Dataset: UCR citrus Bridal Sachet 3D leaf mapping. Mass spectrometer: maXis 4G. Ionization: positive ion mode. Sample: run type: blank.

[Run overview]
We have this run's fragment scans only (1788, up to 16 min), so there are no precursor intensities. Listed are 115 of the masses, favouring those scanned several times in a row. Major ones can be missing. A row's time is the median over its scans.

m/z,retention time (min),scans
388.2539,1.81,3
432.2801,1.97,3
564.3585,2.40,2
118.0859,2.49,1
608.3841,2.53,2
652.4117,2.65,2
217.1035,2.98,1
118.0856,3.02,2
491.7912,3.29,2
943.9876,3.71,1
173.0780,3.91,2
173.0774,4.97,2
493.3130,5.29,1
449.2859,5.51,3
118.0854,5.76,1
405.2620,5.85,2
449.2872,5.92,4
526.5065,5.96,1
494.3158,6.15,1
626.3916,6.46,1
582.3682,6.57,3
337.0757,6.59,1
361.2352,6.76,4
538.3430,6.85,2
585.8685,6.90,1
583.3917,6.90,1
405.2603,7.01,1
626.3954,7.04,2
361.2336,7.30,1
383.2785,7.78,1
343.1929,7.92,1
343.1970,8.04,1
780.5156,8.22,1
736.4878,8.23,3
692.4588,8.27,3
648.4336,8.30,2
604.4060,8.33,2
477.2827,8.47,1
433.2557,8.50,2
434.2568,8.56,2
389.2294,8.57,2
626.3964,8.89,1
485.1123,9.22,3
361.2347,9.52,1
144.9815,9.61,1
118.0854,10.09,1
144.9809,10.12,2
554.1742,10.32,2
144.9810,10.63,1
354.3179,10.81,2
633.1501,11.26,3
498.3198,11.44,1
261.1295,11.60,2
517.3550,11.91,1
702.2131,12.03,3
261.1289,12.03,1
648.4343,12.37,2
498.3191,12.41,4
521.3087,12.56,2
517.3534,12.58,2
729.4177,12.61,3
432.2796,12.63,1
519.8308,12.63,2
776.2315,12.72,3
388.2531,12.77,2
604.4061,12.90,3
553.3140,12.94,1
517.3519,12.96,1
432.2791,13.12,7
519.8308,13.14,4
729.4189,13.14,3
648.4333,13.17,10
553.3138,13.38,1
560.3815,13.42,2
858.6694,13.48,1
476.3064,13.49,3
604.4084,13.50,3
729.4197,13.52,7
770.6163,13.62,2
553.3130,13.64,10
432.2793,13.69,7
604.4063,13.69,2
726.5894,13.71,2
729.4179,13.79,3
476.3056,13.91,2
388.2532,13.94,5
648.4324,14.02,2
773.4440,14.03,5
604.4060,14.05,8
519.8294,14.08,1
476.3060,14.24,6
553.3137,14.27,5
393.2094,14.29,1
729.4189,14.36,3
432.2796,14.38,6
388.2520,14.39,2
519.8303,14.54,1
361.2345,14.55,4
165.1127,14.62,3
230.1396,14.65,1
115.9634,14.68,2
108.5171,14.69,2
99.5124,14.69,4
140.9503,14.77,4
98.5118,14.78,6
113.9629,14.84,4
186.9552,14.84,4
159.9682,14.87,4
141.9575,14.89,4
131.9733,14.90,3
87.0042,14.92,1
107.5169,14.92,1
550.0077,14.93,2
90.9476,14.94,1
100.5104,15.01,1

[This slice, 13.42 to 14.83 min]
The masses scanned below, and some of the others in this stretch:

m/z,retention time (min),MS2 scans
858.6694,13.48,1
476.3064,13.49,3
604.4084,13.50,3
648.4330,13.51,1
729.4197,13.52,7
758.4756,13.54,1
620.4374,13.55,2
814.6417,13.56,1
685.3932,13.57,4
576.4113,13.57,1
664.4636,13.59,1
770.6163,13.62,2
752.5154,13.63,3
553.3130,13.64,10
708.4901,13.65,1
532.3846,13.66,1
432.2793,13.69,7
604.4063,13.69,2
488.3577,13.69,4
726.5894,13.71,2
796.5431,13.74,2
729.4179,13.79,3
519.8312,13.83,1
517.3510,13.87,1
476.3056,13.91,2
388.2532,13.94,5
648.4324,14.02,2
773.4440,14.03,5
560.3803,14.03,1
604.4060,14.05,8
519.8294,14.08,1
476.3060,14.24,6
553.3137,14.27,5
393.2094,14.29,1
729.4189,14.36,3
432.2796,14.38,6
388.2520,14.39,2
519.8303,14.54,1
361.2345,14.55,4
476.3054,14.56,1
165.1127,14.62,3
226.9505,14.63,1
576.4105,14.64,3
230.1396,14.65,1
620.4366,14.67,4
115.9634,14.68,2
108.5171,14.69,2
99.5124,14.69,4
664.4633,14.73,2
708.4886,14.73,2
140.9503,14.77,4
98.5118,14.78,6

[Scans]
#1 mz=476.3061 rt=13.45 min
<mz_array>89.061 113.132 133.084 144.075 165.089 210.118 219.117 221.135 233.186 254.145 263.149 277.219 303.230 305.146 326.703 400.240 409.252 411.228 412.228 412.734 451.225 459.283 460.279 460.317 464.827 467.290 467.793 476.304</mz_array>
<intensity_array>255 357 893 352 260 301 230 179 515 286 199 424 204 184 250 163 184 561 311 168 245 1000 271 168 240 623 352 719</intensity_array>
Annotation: Best ion formula, uncertain: C20H46NO11+. This scan alone may not settle the call. Some main peaks are unassigned, so the spectrum may be mixed.

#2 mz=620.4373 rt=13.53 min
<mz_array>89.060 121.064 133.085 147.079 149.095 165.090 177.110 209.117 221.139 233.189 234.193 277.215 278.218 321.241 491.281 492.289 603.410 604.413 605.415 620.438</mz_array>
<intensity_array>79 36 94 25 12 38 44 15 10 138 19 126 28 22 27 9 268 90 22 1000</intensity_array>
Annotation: Tentatively Igepal CA, CC(C)(C)CC(C)(C)c1ccc(OCCOCCOCCOCCOCCOCCOCCOCCOCCO)cc1 (C32H58O10, [M+NH4]+). Class: Benzene and substituted derivatives.
Ranked candidates for C32H58O10 [M+NH4]+: Igepal CA, CC(C)(C)CC(C)(C)c1ccc(OCCOCCOCCOCCOCCOCCOCCOCCOCCO)cc1 (60%); CCCCCCCCc1ccc(OCCOCCOCCOCCOCCOCCOCCOCCOCCO)cc1 (13%); other (27%)
Fragment ions: 620.438 = precursor; 603.410 = C32H59O10+ (NH3 lost); 491.281 = C24H43O10+; 321.241 = C20H33O3+; 277.215 = C18H29O2+; 209.117 = C12H17O3+; 149.095 = C10H13O+; 147.079 = C10H11O+; 89.060 = C4H9O2+

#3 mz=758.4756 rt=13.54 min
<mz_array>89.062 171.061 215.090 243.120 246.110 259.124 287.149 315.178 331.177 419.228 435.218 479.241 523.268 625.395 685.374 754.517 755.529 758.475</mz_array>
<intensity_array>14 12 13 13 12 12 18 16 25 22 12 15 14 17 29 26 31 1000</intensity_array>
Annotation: Ion formula C32H72NO18+; adduct and structure open. Another ion of the same compound would help confirm this.

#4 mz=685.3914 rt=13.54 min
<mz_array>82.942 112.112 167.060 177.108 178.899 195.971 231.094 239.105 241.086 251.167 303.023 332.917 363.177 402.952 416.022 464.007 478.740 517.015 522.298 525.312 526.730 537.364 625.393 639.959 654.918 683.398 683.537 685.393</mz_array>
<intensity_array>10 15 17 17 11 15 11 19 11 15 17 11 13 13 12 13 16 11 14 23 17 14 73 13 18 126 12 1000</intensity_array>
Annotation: Ion formula C34H62KO11+; adduct and structure open. Another ion of the same compound would help confirm this.

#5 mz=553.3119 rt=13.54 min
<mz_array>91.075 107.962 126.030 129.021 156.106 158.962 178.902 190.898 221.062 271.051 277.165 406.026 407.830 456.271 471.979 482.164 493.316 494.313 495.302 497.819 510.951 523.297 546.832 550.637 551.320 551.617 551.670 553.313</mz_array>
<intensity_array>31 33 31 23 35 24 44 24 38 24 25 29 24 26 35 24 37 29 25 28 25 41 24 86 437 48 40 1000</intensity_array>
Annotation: Ion formula C28H50KO8+; adduct and structure open. Another ion of the same compound would help confirm this.

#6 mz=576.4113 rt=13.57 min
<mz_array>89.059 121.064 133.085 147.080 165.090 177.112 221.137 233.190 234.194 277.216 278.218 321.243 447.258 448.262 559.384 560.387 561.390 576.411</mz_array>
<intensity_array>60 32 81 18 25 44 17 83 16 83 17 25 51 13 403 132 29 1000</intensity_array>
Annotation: [M+NH4]+ of C30H54O9, probably Anapoe-X-114, CC(C)(C)CC(C)(C)c1ccc(OCCOCCOCCOCCOCCOCCOCCOCCO)cc1. Class: Benzene and substituted derivatives.
Ranked candidates for C30H54O9 [M+NH4]+: Anapoe-X-114, CC(C)(C)CC(C)(C)c1ccc(OCCOCCOCCOCCOCCOCCOCCOCCO)cc1 (75%); CCCCCCCCc1ccc(OCCOCCOCCOCCOCCOCCOCCOCCO)cc1 (4%); other (21%)
Fragment ions: 576.411 = precursor; 559.384 = C30H55O9+ (NH3 lost); 447.258 = C22H39O9+ (piece *c1ccc(OCCOCCOCCOCCOCCOCCOCCOCCO)cc1); 277.216 = C18H29O2+ (piece *CCOCCOc1ccc(C(C)(C)CC(C)(C)C)cc1); 221.137 = C10H21O5+ (piece *CCOCCOCCOCCOCCO); 147.080 = C10H11O+; 89.059 = C4H9O2+ (piece *CCOCCO)

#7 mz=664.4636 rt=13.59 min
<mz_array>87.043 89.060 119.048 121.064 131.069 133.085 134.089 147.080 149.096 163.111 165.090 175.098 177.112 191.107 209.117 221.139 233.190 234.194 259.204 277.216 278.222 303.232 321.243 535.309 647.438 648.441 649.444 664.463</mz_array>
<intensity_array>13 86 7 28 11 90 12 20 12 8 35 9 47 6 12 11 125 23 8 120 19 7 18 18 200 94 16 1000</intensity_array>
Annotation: Tentatively Oxtoxynol-10, CC(C)(C)CC(C)(C)c1ccc(OCCOCCOCCOCCOCCOCCOCCOCCOCCOCCO)cc1 (C34H62O11, [M+NH4]+). Class: Benzene and substituted derivatives.
Ranked candidates for C34H62O11 [M+NH4]+: Oxtoxynol-10, CC(C)(C)CC(C)(C)c1ccc(OCCOCCOCCOCCOCCOCCOCCOCCOCCOCCO)cc1 (60%); CCCCCCCCc1ccc(OCCOCCOCCOCCOCCOCCOCCOCCOCCOCCO)cc1 (10%); CCCCCC(C)(C)c1ccc(OCCOCCOCCOCCOCCOCCOCCOCCOCCOCCO)cc1 (4%); other (26%)
Fragment ions: 664.463 = precursor; 647.438 = C34H63O11+ (NH3 lost); 535.309 = C26H47O11+; 321.243 = C20H33O3+; 277.216 = C18H29O2+; 221.139 = C10H21O5+; 209.117 = C12H17O3+; 149.096 = C10H13O+; 147.080 = C10H11O+; 131.069 = C6H11O3+; 89.060 = C4H9O2+; 87.043 = C4H7O2+

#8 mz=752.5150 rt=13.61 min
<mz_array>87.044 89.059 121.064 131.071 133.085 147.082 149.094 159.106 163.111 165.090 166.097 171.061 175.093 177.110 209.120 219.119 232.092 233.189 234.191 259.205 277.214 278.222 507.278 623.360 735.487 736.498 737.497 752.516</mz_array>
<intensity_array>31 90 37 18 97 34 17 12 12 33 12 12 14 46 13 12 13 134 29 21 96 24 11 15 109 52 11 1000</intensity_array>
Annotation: Tentatively CC(C)(C)CC(C)(C)c1ccc(OCCOCCOCCOCCOCCOCCOCCOCCOCCOCCOCCOCCO)cc1 or a related isomer (C38H70O13, [M+NH4]+).
Ranked candidates for C38H70O13 [M+NH4]+: CC(C)(C)CC(C)(C)c1ccc(OCCOCCOCCOCCOCCOCCOCCOCCOCCOCCOCCOCCO)cc1 (47%); CCCCCCCCc1ccc(OCCOCCOCCOCCOCCOCCOCCOCCOCCOCCOCCOCCO)cc1 (12%); other (41%)
Fragment ions: 752.516 = precursor; 735.487 = C38H71O13+ (NH3 lost); 623.360 = C30H55O13+; 507.278 = C24H43O11+; 277.214 = C18H29O2+; 259.205 = C18H27O+; 163.111 = C11H15O+; 131.071 = C6H11O3+; 89.059 = C4H9O2+; 87.044 = C4H7O2+

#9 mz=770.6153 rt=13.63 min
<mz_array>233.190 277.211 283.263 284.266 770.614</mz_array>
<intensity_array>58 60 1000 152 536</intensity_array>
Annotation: Tentatively CCCCCCCCCCCCCCCC(=O)OCCOCCOCCOCCOCCOCCOCCOc1ccc(CCCCCCCC)cc1 or a related isomer (C44H80O9, [M+NH4]+). Class: Benzene and substituted derivatives.
Ranked candidates for C44H80O9 [M+NH4]+: CCCCCCCCCCCCCCCC(=O)OCCOCCOCCOCCOCCOCCOCCOc1ccc(CCCCCCCC)cc1 (42%); CCCCCCCCCCCCCCCC(=O)OCCOCCOCCOCCOCCOCCOCCOc1ccc(C(C)(C)CC(C)(C)C)cc1 (in silico) (3%); other (55%)
Fragment ions: 770.614 = precursor; 283.263 = C18H35O2+

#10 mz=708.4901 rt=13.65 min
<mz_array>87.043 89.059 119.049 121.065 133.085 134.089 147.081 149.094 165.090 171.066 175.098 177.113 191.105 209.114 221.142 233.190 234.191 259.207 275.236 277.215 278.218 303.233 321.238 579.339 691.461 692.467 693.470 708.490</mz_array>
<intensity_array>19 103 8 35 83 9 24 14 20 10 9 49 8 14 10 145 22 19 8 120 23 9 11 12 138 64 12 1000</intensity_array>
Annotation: Tentatively Octoxynol-11, CC(C)(C)CC(C)(C)c1ccc(OCCOCCOCCOCCOCCOCCOCCOCCOCCOCCOCCO)cc1 (C36H66O12, [M+NH4]+).
Ranked candidates for C36H66O12 [M+NH4]+: Octoxynol-11, CC(C)(C)CC(C)(C)c1ccc(OCCOCCOCCOCCOCCOCCOCCOCCOCCOCCOCCO)cc1 (52%); CCCCCCCCc1ccc(OCCOCCOCCOCCOCCOCCOCCOCCOCCOCCOCCO)cc1 (11%); other (37%)
Fragment ions: 708.490 = precursor; 691.461 = C36H67O12+ (NH3 lost); 579.339 = C28H51O12+; 321.238 = C20H33O3+; 303.233 = C20H31O2+; 277.215 = C18H29O2+; 275.236 = C19H31O+; 191.105 = C12H15O2+; 171.066 = C8H11O4+; 149.094 = C10H13O+; 147.081 = C10H11O+; 119.049 = C8H7O+; 89.059 = C4H9O2+; 87.043 = C4H7O2+

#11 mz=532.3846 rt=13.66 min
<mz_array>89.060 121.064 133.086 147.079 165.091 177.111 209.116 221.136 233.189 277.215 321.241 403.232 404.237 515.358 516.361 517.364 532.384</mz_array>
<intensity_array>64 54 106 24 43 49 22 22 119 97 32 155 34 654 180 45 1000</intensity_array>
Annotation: [M+NH4]+ of C28H50O8, probably CC(C)(C)CC(C)(C)c1ccc(OCCOCCOCCOCCOCCOCCOCCO)cc1. Class: Benzene and substituted derivatives.
Ranked candidates for C28H50O8 [M+NH4]+: CC(C)(C)CC(C)(C)c1ccc(OCCOCCOCCOCCOCCOCCOCCO)cc1 (76%); CCCCCC(C)(C)c1ccc(OCCOCCOCCOCCOCCOCCOCCO)cc1 (4%); other (20%)
Fragment ions: 532.384 = precursor; 515.358 = C28H51O8+ (NH3 lost); 403.232 = C20H35O8+ (piece *c1ccc(OCCOCCOCCOCCOCCOCCOCCO)cc1); 277.215 = C18H29O2+ (piece *CCOCCOc1ccc(C(C)(C)CC(C)(C)C)cc1)

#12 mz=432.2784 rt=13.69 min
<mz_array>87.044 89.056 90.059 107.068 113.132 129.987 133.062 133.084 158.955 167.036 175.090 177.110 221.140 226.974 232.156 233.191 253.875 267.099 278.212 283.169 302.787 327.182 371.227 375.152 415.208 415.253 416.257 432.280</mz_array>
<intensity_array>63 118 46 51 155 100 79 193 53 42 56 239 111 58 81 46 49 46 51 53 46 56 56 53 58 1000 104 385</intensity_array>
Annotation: Neutral losses: NH3 to 415.253. By mass alone: 113.132 C8H17+, 87.044 C4H7O2+.

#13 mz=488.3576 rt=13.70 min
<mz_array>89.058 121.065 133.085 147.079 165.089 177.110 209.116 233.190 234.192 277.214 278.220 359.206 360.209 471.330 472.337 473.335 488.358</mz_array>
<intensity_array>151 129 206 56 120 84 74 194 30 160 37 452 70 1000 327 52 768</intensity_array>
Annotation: [M+NH4]+ of C26H46O7, probably CC(C)(C)CC(C)(C)c1ccc(OCCOCCOCCOCCOCCOCCO)cc1. Class: Benzene and substituted derivatives.
Ranked candidates for C26H46O7 [M+NH4]+: CC(C)(C)CC(C)(C)c1ccc(OCCOCCOCCOCCOCCOCCO)cc1 (76%); other (24%)
Fragment ions: 488.358 = precursor; 471.330 = C26H47O7+ (NH3 lost); 359.206 = C18H31O7+ (piece *c1ccc(OCCOCCOCCOCCOCCOCCO)cc1); 209.116 = C12H17O3+; 147.079 = C10H11O+

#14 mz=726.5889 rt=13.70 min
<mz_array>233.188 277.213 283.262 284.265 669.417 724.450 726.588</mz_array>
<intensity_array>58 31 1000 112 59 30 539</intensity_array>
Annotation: Likely CCCCCCCCCCCCCCCC(=O)OCCOCCOCCOCCOCCOCCOc1ccc(CCCCCCCC)cc1 or a close isomer (C42H76O8, [M+NH4]+). This scan alone may not settle the call.
Fragment ions: 726.588 = precursor; 283.262 = C18H35O2+

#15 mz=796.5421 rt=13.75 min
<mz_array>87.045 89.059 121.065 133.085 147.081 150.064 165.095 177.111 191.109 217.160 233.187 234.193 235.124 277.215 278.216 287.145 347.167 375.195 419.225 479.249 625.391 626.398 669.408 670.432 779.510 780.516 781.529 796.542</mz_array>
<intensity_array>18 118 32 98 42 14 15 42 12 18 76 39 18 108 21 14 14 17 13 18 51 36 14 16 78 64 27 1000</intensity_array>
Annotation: Best ion formula, uncertain: C40H78NO14+.
Ranked candidates for C40H74O14 [M+NH4]+: CCCCCCCCc1ccc(OCCOCCOCCOCCOCCOCCOCCOCCOCCOCCOCCOCCOCCO)cc1 (8%); Triton X-100.13, CC(C)(C)CC(C)(C)c1ccc(OCCOCCOCCOCCOCCOCCOCCOCCOCCOCCOCCOCCOCCO)cc1 (6%); other (86%)
Fragment ions: 796.542 = precursor; 779.510 = C40H75O14+ (NH3 lost); 670.432 = C32H64NO13+; 669.408 = C32H61O14+; 479.249 = C22H39O11+; 419.225 = C20H35O9+; 375.195 = C25H27O3+; 347.167 = C16H27O8+; 287.145 = C14H23O6+; 277.215 = C18H29O2+; 147.081 = C10H11O+; 89.059 = C4H9O2+; 87.045 = C4H7O2+

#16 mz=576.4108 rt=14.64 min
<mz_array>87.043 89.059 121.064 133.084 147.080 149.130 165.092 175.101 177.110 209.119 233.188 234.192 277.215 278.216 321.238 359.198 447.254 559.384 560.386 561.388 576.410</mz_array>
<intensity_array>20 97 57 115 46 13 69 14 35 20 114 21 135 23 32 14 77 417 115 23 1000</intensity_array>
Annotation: [M+NH4]+ of C30H54O9, probably Anapoe-X-114, CC(C)(C)CC(C)(C)c1ccc(OCCOCCOCCOCCOCCOCCOCCOCCO)cc1. Class: Benzene and substituted derivatives.
Ranked candidates for C30H54O9 [M+NH4]+: Anapoe-X-114, CC(C)(C)CC(C)(C)c1ccc(OCCOCCOCCOCCOCCOCCOCCOCCO)cc1 (74%); CCCCCCCCc1ccc(OCCOCCOCCOCCOCCOCCOCCOCCO)cc1 (4%); other (22%)
Fragment ions: 576.410 = precursor; 559.384 = C30H55O9+ (NH3 lost); 447.254 = C22H39O9+ (piece *c1ccc(OCCOCCOCCOCCOCCOCCOCCOCCO)cc1); 277.215 = C18H29O2+ (piece *CCOCCOc1ccc(C(C)(C)CC(C)(C)C)cc1); 147.080 = C10H11O+; 89.059 = C4H9O2+ (piece *CCOCCO); 87.043 = C4H7O2+

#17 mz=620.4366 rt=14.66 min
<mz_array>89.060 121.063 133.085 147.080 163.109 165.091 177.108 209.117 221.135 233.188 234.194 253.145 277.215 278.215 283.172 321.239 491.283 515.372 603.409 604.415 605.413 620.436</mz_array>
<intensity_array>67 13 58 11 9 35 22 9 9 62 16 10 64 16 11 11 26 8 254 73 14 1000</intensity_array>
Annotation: Tentatively Igepal CA, CC(C)(C)CC(C)(C)c1ccc(OCCOCCOCCOCCOCCOCCOCCOCCOCCO)cc1 (C32H58O10, [M+NH4]+). Class: Benzene and substituted derivatives.
Ranked candidates for C32H58O10 [M+NH4]+: Igepal CA, CC(C)(C)CC(C)(C)c1ccc(OCCOCCOCCOCCOCCOCCOCCOCCOCCO)cc1 (59%); CCCCCCCCc1ccc(OCCOCCOCCOCCOCCOCCOCCOCCOCCO)cc1 (13%); other (28%)
Fragment ions: 620.436 = precursor; 603.409 = C32H59O10+ (NH3 lost); 491.283 = C24H43O10+; 321.239 = C20H33O3+; 283.172 = C12H27O7+; 277.215 = C18H29O2+; 147.080 = C10H11O+; 89.060 = C4H9O2+

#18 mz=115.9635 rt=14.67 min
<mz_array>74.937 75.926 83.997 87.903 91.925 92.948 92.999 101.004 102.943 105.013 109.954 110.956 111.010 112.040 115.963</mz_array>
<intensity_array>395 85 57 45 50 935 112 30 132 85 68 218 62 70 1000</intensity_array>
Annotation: Reads as inorganic or metal-containing ion.

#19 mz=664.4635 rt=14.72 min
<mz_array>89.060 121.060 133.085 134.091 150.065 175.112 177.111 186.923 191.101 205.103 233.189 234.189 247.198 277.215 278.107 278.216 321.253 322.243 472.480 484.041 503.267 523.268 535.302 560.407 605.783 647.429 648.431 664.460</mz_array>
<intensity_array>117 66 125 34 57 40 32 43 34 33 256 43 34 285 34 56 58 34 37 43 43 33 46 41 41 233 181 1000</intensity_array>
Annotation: Best ion formula, uncertain: C34H66NO11+.
Fragment ions: 664.460 = precursor; 648.431 = C33H62NO11+ (CH4 lost); 647.429 = C34H63O11+ (NH3 lost); 321.253 = C24H33+; 277.215 = C18H29O2+; 175.112 = C12H15O+; 89.060 = C4H9O2+

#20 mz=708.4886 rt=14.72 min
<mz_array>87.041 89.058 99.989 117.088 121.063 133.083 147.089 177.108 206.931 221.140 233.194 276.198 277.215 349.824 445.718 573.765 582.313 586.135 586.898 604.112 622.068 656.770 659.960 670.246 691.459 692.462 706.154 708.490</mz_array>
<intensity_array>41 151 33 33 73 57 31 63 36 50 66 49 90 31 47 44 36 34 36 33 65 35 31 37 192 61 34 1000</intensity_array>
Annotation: Best ion formula, uncertain: C36H70NO12+.

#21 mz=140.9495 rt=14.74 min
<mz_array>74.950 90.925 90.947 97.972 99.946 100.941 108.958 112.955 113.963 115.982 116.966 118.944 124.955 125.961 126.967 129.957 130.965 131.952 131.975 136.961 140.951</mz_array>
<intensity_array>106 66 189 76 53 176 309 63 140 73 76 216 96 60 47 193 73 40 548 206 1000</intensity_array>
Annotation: Reads as inorganic or metal-containing ion. This scan alone may not settle the call.

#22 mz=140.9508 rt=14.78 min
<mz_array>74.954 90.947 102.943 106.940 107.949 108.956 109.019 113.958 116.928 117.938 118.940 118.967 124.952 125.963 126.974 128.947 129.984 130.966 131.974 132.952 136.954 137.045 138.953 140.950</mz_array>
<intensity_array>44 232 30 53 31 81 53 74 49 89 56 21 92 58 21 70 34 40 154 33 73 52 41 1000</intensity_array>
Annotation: Reads as inorganic or metal-containing ion. This scan alone may not settle the call.

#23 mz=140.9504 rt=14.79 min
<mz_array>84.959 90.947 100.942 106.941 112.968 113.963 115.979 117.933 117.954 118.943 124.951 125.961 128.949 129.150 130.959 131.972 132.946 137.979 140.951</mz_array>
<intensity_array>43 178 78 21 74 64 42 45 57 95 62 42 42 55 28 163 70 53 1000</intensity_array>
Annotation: Reads as inorganic or metal-containing ion. This scan alone may not settle the call.

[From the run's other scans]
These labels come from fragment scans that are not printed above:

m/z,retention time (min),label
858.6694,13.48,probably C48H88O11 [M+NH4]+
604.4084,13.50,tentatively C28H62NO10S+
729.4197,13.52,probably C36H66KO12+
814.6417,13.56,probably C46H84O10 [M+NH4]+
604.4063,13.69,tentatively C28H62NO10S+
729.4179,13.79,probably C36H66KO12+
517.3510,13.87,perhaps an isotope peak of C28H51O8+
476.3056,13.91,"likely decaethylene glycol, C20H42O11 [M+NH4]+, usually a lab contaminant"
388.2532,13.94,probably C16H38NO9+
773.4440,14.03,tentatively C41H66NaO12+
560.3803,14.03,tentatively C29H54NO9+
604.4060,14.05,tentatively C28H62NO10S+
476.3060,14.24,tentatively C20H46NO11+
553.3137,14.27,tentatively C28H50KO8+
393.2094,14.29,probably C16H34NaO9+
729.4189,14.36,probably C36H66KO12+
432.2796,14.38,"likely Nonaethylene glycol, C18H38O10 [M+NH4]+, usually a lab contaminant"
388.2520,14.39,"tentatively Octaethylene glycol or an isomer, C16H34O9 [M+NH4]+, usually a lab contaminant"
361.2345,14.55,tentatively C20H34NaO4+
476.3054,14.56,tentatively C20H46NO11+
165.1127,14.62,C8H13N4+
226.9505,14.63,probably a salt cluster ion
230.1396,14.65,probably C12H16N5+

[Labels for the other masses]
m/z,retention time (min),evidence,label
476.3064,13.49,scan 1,tentatively C20H46NO11+ (the spectrum may be mixed)
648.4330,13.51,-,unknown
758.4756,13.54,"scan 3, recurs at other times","probably C32H72NO18+ (perhaps background, or a peak's tail)"
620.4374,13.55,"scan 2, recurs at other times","tentatively Igepal CA, C32H58O10 [M+NH4]+, usually a lab contaminant (perhaps background, or a peak's tail)"
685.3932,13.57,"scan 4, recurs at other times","probably C34H62KO11+ (perhaps background, or a peak's tail)"
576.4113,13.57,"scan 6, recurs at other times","likely Anapoe-X-114, C30H54O9 [M+NH4]+, usually a lab contaminant (perhaps background, or a peak's tail)"
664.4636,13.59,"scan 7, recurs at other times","tentatively Oxtoxynol-10, C34H62O11 [M+NH4]+, usually a lab contaminant (perhaps background, or a peak's tail)"
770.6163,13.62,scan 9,"tentatively CCCCCCCCCCCCCCCC(=O)OCCOCCOCCOCCOCCOCCOCCOc1ccc(CCCCCCCC)cc1 or an isomer, C44H80O9 [M+NH4]+, usually a lab contaminant"
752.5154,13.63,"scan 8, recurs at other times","tentatively CC(C)(C)CC(C)(C)c1ccc(OCCOCCOCCOCCOCCOCCOCCOCCOCCOCCOCCOCCO)cc1 or an isomer, C38H70O13 [M+NH4]+, usually a lab contaminant (perhaps background, or a peak's tail)"
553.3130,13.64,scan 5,probably C28H50KO8+
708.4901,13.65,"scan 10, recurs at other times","tentatively Octoxynol-11, C36H66O12 [M+NH4]+, usually a lab contaminant (perhaps background, or a peak's tail)"
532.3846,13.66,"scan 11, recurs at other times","likely CC(C)(C)CC(C)(C)c1ccc(OCCOCCOCCOCCOCCOCCOCCO)cc1, C28H50O8 [M+NH4]+, usually a lab contaminant (perhaps background, or a peak's tail)"
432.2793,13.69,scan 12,unknown
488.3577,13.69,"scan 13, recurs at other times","likely CC(C)(C)CC(C)(C)c1ccc(OCCOCCOCCOCCOCCOCCO)cc1, C26H46O7 [M+NH4]+, usually a lab contaminant (perhaps background, or a peak's tail)"
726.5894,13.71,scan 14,"likely CCCCCCCCCCCCCCCC(=O)OCCOCCOCCOCCOCCOCCOc1ccc(CCCCCCCC)cc1 or an isomer, C42H76O8 [M+NH4]+, usually a lab contaminant"
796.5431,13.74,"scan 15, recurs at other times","tentatively C40H78NO14+ (perhaps background, or a peak's tail)"
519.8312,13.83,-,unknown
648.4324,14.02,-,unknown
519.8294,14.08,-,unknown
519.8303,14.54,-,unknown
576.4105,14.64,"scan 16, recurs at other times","likely Anapoe-X-114, C30H54O9 [M+NH4]+, usually a lab contaminant (perhaps background, or a peak's tail)"
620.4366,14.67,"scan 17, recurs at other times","tentatively Igepal CA, C32H58O10 [M+NH4]+, usually a lab contaminant (perhaps background, or a peak's tail)"
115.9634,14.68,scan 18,probably an inorganic or metal-containing ion
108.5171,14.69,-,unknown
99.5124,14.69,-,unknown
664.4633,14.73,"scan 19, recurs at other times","tentatively C34H66NO11+ (perhaps background, or a peak's tail)"
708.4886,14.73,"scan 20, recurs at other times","tentatively C36H70NO12+ (perhaps background, or a peak's tail)"
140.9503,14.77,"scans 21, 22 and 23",probably an inorganic or metal-containing ion
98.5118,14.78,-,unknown